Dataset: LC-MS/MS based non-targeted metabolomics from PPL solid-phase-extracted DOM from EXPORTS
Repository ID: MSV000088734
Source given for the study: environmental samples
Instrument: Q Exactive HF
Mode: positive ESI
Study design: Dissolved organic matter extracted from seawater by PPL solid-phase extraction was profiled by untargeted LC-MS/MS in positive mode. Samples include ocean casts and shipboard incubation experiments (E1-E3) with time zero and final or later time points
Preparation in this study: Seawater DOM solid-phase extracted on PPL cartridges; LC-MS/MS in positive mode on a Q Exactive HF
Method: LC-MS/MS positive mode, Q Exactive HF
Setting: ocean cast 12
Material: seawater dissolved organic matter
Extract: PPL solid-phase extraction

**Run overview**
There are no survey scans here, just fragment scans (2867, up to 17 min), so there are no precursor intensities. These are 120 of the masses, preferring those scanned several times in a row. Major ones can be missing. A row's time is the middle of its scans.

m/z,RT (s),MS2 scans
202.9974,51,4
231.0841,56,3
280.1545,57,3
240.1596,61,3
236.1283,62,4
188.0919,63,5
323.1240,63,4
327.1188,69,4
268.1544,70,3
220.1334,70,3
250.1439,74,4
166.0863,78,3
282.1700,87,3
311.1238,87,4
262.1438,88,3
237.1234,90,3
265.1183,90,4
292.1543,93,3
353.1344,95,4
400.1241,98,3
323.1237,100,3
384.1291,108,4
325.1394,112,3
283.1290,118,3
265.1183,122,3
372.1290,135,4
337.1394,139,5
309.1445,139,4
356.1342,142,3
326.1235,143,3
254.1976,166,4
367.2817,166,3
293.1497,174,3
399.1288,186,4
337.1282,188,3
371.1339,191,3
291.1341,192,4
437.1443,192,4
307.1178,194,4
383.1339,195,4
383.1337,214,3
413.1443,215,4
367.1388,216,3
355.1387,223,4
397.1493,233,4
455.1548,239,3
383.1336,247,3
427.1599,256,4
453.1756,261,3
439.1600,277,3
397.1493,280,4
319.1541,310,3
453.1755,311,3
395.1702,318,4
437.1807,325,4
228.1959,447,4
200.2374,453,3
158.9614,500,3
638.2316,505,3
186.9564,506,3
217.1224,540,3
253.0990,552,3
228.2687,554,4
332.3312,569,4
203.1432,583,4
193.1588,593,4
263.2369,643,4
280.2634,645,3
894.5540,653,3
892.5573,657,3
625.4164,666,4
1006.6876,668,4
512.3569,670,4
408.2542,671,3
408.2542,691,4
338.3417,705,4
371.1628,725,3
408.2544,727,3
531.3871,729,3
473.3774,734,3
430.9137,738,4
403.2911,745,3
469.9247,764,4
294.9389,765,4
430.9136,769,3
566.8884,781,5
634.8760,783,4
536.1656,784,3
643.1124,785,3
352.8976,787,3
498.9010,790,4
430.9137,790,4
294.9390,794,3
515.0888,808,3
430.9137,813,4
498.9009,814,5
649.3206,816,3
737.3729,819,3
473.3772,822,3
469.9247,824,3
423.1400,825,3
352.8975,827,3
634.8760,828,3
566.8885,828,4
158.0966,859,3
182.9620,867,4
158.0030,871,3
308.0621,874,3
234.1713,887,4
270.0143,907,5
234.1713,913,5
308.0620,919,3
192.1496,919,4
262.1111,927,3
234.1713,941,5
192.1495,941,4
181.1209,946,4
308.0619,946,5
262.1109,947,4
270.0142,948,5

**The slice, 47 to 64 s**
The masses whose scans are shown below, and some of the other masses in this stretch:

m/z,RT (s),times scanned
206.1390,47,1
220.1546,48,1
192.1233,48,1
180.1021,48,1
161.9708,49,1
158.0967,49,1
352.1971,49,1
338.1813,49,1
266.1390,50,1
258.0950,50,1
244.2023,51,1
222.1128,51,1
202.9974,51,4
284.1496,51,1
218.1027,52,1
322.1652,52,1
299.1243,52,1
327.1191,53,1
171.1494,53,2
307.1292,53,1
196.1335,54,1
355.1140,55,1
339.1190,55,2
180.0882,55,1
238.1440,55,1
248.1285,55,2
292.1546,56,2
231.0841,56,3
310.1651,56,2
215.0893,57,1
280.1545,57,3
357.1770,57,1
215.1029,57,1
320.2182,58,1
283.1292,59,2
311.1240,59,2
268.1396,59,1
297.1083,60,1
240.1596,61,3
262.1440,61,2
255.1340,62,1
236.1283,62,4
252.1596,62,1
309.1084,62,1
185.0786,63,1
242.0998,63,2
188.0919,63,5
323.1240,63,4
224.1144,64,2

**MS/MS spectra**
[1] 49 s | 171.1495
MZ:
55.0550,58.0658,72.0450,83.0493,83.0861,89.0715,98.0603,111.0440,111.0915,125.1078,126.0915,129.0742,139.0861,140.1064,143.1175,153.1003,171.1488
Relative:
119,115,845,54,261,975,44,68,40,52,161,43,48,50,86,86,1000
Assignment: Ion C9H19N2O+, likely [M+H]+ of C9H18N2O; structure open.
Candidates for C9H18N2O [M+H]+, with the chance of each:
  3-Cyclohexyl-1,1-dimethylurea, CN(C)C(=O)NC1CCCCC1: 0.13
  something else: 0.87
Fragment ions:
  171.1488 precursor
  143.1175 C7H15N2O+ (C2H4 lost)
  126.0915 C7H12NO+ (C2H7N lost)
  125.1078 C7H13N2+ (C2H6O lost)
  111.0915 C6H11N2+ (C3H8O lost)
  98.0603 C5H8NO+ (C4H11N lost)
  89.0715 C3H9N2O+ (C6H10 lost)
  83.0861 C6H11+ (C3H8N2O lost)
  83.0493 C5H7O+ (C4H12N2 lost)
  72.0450 C3H6NO+ (C6H13N lost)
  58.0658 C3H8N+ (C6H11NO lost)
  55.0550 C4H7+ (C5H12N2O lost)

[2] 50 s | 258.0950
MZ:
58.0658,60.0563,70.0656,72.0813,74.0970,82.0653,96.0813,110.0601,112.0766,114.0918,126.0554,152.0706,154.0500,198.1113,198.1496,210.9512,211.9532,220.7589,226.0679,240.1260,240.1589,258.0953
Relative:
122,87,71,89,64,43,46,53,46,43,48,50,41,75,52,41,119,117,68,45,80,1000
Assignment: Ion C9H17NNaO6+, likely [M+Na]+ of C9H17NO6; structure open. Class: Organooxygen compounds. Another ion of the same compound would help confirm this.
Fragment ions:
  258.0953 precursor
  154.0500 C7H8NO3+
  152.0706 C8H10NO2+
  126.0554 C6H8NO2+
  114.0918 C6H12NO+ (C3H5NaO5 lost)
  112.0766 C6H10NO+ (C3H7NaO5 lost)
  110.0601 C6H8NO+
  96.0813 C6H10N+ (C3H7NaO6 lost)
  82.0653 C5H8N+ (C4H9NaO6 lost)
  74.0970 C4H12N+ (C5H5NaO6 lost)
  72.0813 C4H10N+ (C5H7NaO6 lost)
  70.0656 C4H8N+ (C5H9NaO6 lost)
  58.0658 C3H8N+

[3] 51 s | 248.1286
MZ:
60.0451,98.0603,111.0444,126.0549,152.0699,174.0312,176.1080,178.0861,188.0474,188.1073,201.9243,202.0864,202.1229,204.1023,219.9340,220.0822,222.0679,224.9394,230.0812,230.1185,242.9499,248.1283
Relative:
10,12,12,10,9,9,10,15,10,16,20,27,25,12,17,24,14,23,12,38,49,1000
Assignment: Best ion formula, uncertain: C14H18NO3+. This scan alone may not settle the call.
Fragment ions:
  248.1283 precursor
  230.1185 C14H16NO2+ (H2O lost)
  204.1023 C12H14NO2+ (C2H4O lost)
  202.1229 C13H16NO+ (CH2O2 lost)
  202.0864 C12H12NO2+ (C2H6O lost)
  188.1073 C12H14NO+ (C2H4O2 lost)
  188.0474 C11H8O3+•
  178.0861 C10H12NO2+ (C4H6O lost)
  176.1080 C11H14NO+ (C3H4O2 lost)
  174.0312 C10H6O3+•
  126.0549 C6H8NO2+ (C8H10O lost)
  111.0444 C6H7O2+ (C8H11NO lost)
  98.0603 C5H8NO+ (C9H10O2 lost)
  60.0451 C2H6NO+ (C12H12O2 lost)

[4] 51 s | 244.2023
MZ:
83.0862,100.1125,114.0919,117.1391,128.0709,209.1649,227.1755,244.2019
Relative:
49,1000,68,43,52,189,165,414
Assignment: Tentatively N'-(6-aminohexyl)hexanediamide, NCCCCCCNC(=O)CCCCC(N)=O (C12H25N3O2, [M+H]+).
Candidates for C12H25N3O2 [M+H]+, with the chance of each:
  N'-(6-aminohexyl)hexanediamide, NCCCCCCNC(=O)CCCCC(N)=O: 0.51
  something else: 0.49
Fragment ions:
  244.2019 precursor
  227.1755 C12H23N2O2+ (NH3 lost)
  209.1649 C12H21N2O+ (H2O + NH3 lost)
  128.0709 C6H10NO2+ (C6H16N2 lost)
  117.1391 C6H17N2+ (C6H9NO2 lost)
  114.0919 C6H12NO+ (C6H14N2O lost)
  100.1125 C6H14N+ (C6H12N2O2 lost)
  83.0862 C6H11+ (C6H15N3O2 lost)

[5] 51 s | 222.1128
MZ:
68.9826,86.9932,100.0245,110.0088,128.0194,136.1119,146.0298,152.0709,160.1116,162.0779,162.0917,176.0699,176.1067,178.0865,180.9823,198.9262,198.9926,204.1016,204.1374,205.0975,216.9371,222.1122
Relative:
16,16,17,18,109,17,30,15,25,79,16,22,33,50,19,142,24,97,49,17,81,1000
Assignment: Best ion formula, uncertain: C12H16NO3+. Possibly formed in the source.

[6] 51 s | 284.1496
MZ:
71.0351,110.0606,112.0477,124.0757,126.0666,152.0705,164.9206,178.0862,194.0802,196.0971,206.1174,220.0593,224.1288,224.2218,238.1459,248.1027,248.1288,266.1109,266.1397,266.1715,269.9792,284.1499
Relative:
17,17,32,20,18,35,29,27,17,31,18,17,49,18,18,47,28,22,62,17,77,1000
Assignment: The ion is C14H22NO5+. Another ion of the same compound would help confirm this.

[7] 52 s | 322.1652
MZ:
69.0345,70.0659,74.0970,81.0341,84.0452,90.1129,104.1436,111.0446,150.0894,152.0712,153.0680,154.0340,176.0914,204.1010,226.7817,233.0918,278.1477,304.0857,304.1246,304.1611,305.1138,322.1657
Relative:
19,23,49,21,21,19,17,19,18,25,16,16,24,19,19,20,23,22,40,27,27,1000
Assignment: Best ion formula, uncertain: C17H24NO5+. This scan alone may not settle the call.

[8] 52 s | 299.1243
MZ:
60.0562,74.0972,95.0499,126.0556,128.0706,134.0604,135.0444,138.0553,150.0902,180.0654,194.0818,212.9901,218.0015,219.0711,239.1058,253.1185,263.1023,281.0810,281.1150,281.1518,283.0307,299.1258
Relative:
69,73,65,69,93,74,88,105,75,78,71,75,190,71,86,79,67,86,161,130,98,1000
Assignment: Best ion formula, uncertain: C13H19N2O6+. This scan alone may not settle the call.
Candidates for C13H18N2O6 [M+H]+, with the chance of each:
  CCOC(=O)C(CC(=O)O)c1c(C)n(C)c(=O)n(C)c1=O: 0.19
  1-(1H-benzimidazol-2-yl)hexane-1,2,3,4,5,6-hexol, OCC(O)C(O)C(O)C(O)C(O)c1nc2ccccc2[nH]1: 0.04
  something else: 0.77
Fragment ions:
  299.1258 precursor
  281.1150 C13H17N2O5+ (H2O lost)
  253.1185 C12H17N2O4+ (CH2O2 lost)
  194.0818 C10H12NO3+ (C3H7NO3 lost)
  180.0654 C9H10NO3+ (C4H9NO3 lost)
  138.0553 C7H8NO2+ (C6H11NO4 lost)
  135.0444 C8H7O2+ (C5H12N2O4 lost)
  134.0604 C8H8NO+ (C5H11NO5 lost)
  128.0706 C6H10NO2+ (C7H9NO4 lost)
  126.0556 C6H8NO2+ (C7H11NO4 lost)
  95.0499 C6H7O+
  74.0972 C4H12N+

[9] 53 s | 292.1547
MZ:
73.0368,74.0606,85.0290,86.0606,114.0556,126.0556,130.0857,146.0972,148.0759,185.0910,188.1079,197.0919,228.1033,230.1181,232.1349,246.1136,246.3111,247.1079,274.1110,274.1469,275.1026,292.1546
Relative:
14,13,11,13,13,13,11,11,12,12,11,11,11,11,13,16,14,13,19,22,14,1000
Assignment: Best ion formula, uncertain: C16H22NO4+.
Fragment ions:
  292.1546 precursor
  246.1136 C14H16NO3+ (C2H6O lost)
  232.1349 C14H18NO2+ (C2H4O2 lost)
  230.1181 C14H16NO2+ (C2H6O2 lost)
  228.1033 C14H14NO2+
  188.1079 C12H14NO+ (C4H8O3 lost)
  148.0759 C9H10NO+ (C7H12O3 lost)
  146.0972 C10H12N+ (C6H10O4 lost)
  130.0857 C6H12NO2+ (C10H10O2 lost)
  126.0556 C6H8NO2+ (C10H14O2 lost)
  114.0556 C5H8NO2+ (C11H14O2 lost)
  86.0606 C4H8NO+
  85.0290 C4H5O2+
  74.0606 C3H8NO+

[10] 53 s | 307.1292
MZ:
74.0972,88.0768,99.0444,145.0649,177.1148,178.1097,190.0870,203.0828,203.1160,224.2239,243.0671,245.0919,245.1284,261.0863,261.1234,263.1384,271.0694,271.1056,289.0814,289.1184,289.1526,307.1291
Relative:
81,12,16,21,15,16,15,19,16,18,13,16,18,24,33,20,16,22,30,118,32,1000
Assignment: Ion C15H19N2O5+, likely [M+H]+ of C15H18N2O5; structure open. This scan alone may not settle the call.
Candidates for C15H18N2O5 [M+H]+, with the chance of each:
  COc1ccc(CCN2C(=O)NC(CCC(=O)O)C2=O)cc1: 0.27
  Cc1c[nH]c(CN2CC3(C(=O)O)CC3(C(=O)O)C2)c(C)c1=O: 0.04
  something else: 0.69
Fragment ions:
  307.1291 precursor
  289.1184 C15H17N2O4+ (H2O lost)
  261.1234 C14H17N2O3+ (CH2O2 lost)
  245.1284 C14H17N2O2+ (CH2O3 lost)
  245.0919 C13H13N2O3+ (C2H6O2 lost)
  203.0828 C11H11N2O2+ (C4H8O3 lost)
  190.0870 C11H12NO2+ (C4H7NO3 lost)
  178.1097 C10H14N2O+•
  177.1148 C11H15NO+•
  145.0649 C10H9O+ (C5H10N2O4 lost)
  99.0444 C5H7O2+
  88.0768 C4H10NO+
  74.0972 C4H12N+

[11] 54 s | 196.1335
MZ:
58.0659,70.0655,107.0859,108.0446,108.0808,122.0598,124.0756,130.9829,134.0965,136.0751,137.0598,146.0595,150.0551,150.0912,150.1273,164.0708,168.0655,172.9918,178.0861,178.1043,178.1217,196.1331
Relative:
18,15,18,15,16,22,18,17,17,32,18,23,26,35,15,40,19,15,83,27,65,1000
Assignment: The ion is C11H18NO2+. This scan alone may not settle the call.

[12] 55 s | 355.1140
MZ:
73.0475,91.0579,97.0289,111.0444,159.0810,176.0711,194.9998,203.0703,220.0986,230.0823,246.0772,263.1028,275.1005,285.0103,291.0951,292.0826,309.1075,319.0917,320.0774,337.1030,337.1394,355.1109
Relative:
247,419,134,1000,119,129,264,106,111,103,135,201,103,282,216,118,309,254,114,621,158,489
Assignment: Likely siloxane background ion. This scan alone may not settle the call.

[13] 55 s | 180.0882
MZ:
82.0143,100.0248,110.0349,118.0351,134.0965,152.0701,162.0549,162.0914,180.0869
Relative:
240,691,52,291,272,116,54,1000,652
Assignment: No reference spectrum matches. No confident formula. Fragments with one fitting formula: 134.0965 C9H12N+, 110.0349 C4H4N3O+.

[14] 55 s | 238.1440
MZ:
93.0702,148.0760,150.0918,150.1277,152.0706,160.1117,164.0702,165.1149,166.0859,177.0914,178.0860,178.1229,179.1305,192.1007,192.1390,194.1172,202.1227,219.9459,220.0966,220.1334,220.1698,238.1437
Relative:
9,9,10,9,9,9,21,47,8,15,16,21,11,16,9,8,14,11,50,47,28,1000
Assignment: Ion C13H20NO3+, likely [M+H]+ of C13H19NO3; structure open.
Fragment ions:
  238.1437 precursor
  220.1334 C13H18NO2+ (H2O lost)
  202.1227 C13H16NO+ (2 H2O lost)
  194.1172 C11H16NO2+ (C2H4O lost)
  192.1390 C12H18NO+ (CH2O2 lost)
  179.1305 C11H17NO+•
  178.1229 C11H16NO+ (C2H4O2 lost)
  178.0860 C10H12NO2+ (C3H8O lost)
  177.0914 C11H13O2+ (C2H7NO lost)
  166.0859 C9H12NO2+ (C4H8O lost)
  165.1149 C10H15NO+•
  164.0702 C9H10NO2+ (C4H10O lost)
  160.1117 C11H14N+ (C2H6O3 lost)
  152.0706 C8H10NO2+ (C5H10O lost)
  150.1277 C10H16N+ (C3H4O3 lost)
  150.0918 C9H12NO+ (C4H8O2 lost)
  148.0760 C9H10NO+ (C4H10O2 lost)
  93.0702 C7H9+ (C6H11NO3 lost)

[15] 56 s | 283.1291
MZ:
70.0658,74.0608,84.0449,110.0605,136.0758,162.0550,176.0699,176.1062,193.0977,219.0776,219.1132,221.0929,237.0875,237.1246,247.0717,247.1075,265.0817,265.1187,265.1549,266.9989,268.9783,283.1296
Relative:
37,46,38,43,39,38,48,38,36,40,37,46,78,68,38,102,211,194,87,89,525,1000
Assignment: The ion is C13H19N2O5+. Another ion of the same compound would help confirm this.

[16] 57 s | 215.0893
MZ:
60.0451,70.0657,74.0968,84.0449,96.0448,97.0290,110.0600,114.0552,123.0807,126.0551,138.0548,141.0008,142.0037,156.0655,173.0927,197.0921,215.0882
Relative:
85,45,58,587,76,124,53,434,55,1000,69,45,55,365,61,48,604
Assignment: Best ion formula, uncertain: C8H16NaO5+. This spectrum alone may not be enough to confirm it. Much of the strong signal is not assigned to this ion.

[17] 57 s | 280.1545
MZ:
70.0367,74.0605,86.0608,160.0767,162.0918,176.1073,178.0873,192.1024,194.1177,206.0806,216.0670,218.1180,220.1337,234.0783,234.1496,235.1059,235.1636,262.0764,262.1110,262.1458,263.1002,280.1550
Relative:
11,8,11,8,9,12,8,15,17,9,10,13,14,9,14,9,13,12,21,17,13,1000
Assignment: The ion is C15H22NO4+.
Fragment ions:
  280.1550 precursor
  234.1496 C14H20NO2+ (CH2O2 lost)
  220.1337 C13H18NO2+ (C2H4O2 lost)
  218.1180 C13H16NO2+ (C2H6O2 lost)
  194.1177 C11H16NO2+ (C4H6O2 lost)
  192.1024 C11H14NO2+ (C4H8O2 lost)
  178.0873 C10H12NO2+ (C5H10O2 lost)
  176.1073 C11H14NO+ (C4H8O3 lost)
  162.0918 C10H12NO+ (C5H10O3 lost)
  160.0767 C10H10NO+ (C5H12O3 lost)
  86.0608 C4H8NO+ (C11H14O3 lost)
  74.0605 C3H8NO+

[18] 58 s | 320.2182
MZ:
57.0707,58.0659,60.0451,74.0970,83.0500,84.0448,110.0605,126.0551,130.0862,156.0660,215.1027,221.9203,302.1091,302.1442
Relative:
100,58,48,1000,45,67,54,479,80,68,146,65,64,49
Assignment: Best ion formula, uncertain: C14H30N3O5+. Another ion of the same compound would help confirm this.
Fragment ions:
  156.0660 C7H10NO3+
  130.0862 C6H12NO2+ (C8H18N2O3 lost)
  126.0551 C6H8NO2+
  110.0605 C6H8NO+
  84.0448 C4H6NO+
  83.0500 C5H7O+
  74.0970 C4H12N+
  60.0451 C2H6NO+
  58.0659 C3H8N+
  57.0707 C4H9+

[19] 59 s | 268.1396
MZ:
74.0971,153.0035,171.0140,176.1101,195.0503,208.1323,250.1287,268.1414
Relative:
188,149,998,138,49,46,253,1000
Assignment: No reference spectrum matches. No confident formula. Losses from the precursor: H2O to 250.1287. Fragments with one fitting formula: 74.0971 C4H12N+.

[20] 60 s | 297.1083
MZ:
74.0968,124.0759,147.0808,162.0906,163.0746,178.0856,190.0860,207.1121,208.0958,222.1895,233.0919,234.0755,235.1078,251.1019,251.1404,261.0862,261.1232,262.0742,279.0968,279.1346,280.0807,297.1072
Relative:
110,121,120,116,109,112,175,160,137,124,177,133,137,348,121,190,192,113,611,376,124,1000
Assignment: Best ion formula, uncertain: C13H17N2O6+. This scan alone may not settle the call.

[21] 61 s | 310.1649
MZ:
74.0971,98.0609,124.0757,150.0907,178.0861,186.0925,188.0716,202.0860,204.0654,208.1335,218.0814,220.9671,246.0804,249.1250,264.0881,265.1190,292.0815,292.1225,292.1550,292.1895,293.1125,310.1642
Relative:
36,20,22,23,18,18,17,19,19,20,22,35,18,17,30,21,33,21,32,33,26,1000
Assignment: Best ion formula, uncertain: C16H24NO5+. This scan alone may not settle the call.

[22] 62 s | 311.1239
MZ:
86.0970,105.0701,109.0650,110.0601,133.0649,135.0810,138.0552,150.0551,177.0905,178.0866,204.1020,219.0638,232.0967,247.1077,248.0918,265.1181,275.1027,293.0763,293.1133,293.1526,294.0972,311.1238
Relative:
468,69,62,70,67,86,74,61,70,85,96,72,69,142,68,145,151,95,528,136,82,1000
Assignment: Ion C14H19N2O6+, likely [M+H]+ of C14H18N2O6; structure open.
Fragment ions:
  311.1238 precursor
  294.0972 C14H16NO6+ (NH3 lost)
  293.1133 C14H17N2O5+ (H2O lost)
  275.1027 C14H15N2O4+ (2 H2O lost)
  265.1181 C13H17N2O4+ (CH2O2 lost)
  248.0918 C13H14NO4+ (CH5NO2 lost)
  247.1077 C13H15N2O3+ (CH2O2 + H2O lost)
  232.0967 C13H14NO3+ (CH5NO3 lost)
  204.1020 C12H14NO2+ (C2H5NO4 lost)
  178.0866 C10H12NO2+ (C4H7NO4 lost)
  150.0551 C8H8NO2+ (C6H11NO4 lost)
  138.0552 C7H8NO2+ (C7H11NO4 lost)
  135.0810 C9H11O+ (C5H8N2O5 lost)
  133.0649 C9H9O+ (C5H10N2O5 lost)
  110.0601 C6H8NO+
  109.0650 C7H9O+
  105.0701 C8H9+
  86.0970 C5H12N+

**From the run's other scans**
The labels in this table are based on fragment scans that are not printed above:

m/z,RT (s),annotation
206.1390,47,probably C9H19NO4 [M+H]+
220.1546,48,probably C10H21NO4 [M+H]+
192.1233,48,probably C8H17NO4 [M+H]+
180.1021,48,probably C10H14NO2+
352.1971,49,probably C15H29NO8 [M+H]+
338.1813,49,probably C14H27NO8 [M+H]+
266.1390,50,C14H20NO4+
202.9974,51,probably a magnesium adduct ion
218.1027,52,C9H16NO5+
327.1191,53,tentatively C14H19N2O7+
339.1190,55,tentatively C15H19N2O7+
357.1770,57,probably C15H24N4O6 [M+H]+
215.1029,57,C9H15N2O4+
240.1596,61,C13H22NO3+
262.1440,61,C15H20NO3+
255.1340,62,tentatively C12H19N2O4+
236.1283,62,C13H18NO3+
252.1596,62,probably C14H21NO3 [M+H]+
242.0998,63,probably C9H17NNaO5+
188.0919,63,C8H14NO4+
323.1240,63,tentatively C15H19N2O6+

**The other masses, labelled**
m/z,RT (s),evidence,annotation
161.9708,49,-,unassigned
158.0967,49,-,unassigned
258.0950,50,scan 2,probably C9H17NO6 [M+Na]+
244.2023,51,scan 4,"tentatively N'-(6-aminohexyl)hexanediamide, C12H25N3O2 [M+H]+, usually a lab contaminant"
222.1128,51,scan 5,tentatively C12H16NO3+
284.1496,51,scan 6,probably C14H22NO5+
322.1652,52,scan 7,tentatively C17H24NO5+
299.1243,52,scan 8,tentatively C13H19N2O6+
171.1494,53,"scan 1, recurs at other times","probably C9H18N2O [M+H]+ (perhaps background, or a peak's tail)"
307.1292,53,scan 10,probably C15H18N2O5 [M+H]+
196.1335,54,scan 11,probably C11H18NO2+
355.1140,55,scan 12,probably a siloxane background ion
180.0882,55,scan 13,unassigned
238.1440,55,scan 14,probably C13H19NO3 [M+H]+
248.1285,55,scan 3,tentatively C14H18NO3+
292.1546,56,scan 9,tentatively C16H22NO4+
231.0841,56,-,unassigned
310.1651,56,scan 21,tentatively C16H24NO5+
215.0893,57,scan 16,tentatively C8H16NaO5+ (the spectrum may be mixed)
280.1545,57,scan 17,C15H22NO4+
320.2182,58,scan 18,tentatively C14H30N3O5+
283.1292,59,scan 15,probably C13H19N2O5+
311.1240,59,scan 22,probably C14H18N2O6 [M+H]+
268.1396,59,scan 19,unassigned
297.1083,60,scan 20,tentatively C13H17N2O6+
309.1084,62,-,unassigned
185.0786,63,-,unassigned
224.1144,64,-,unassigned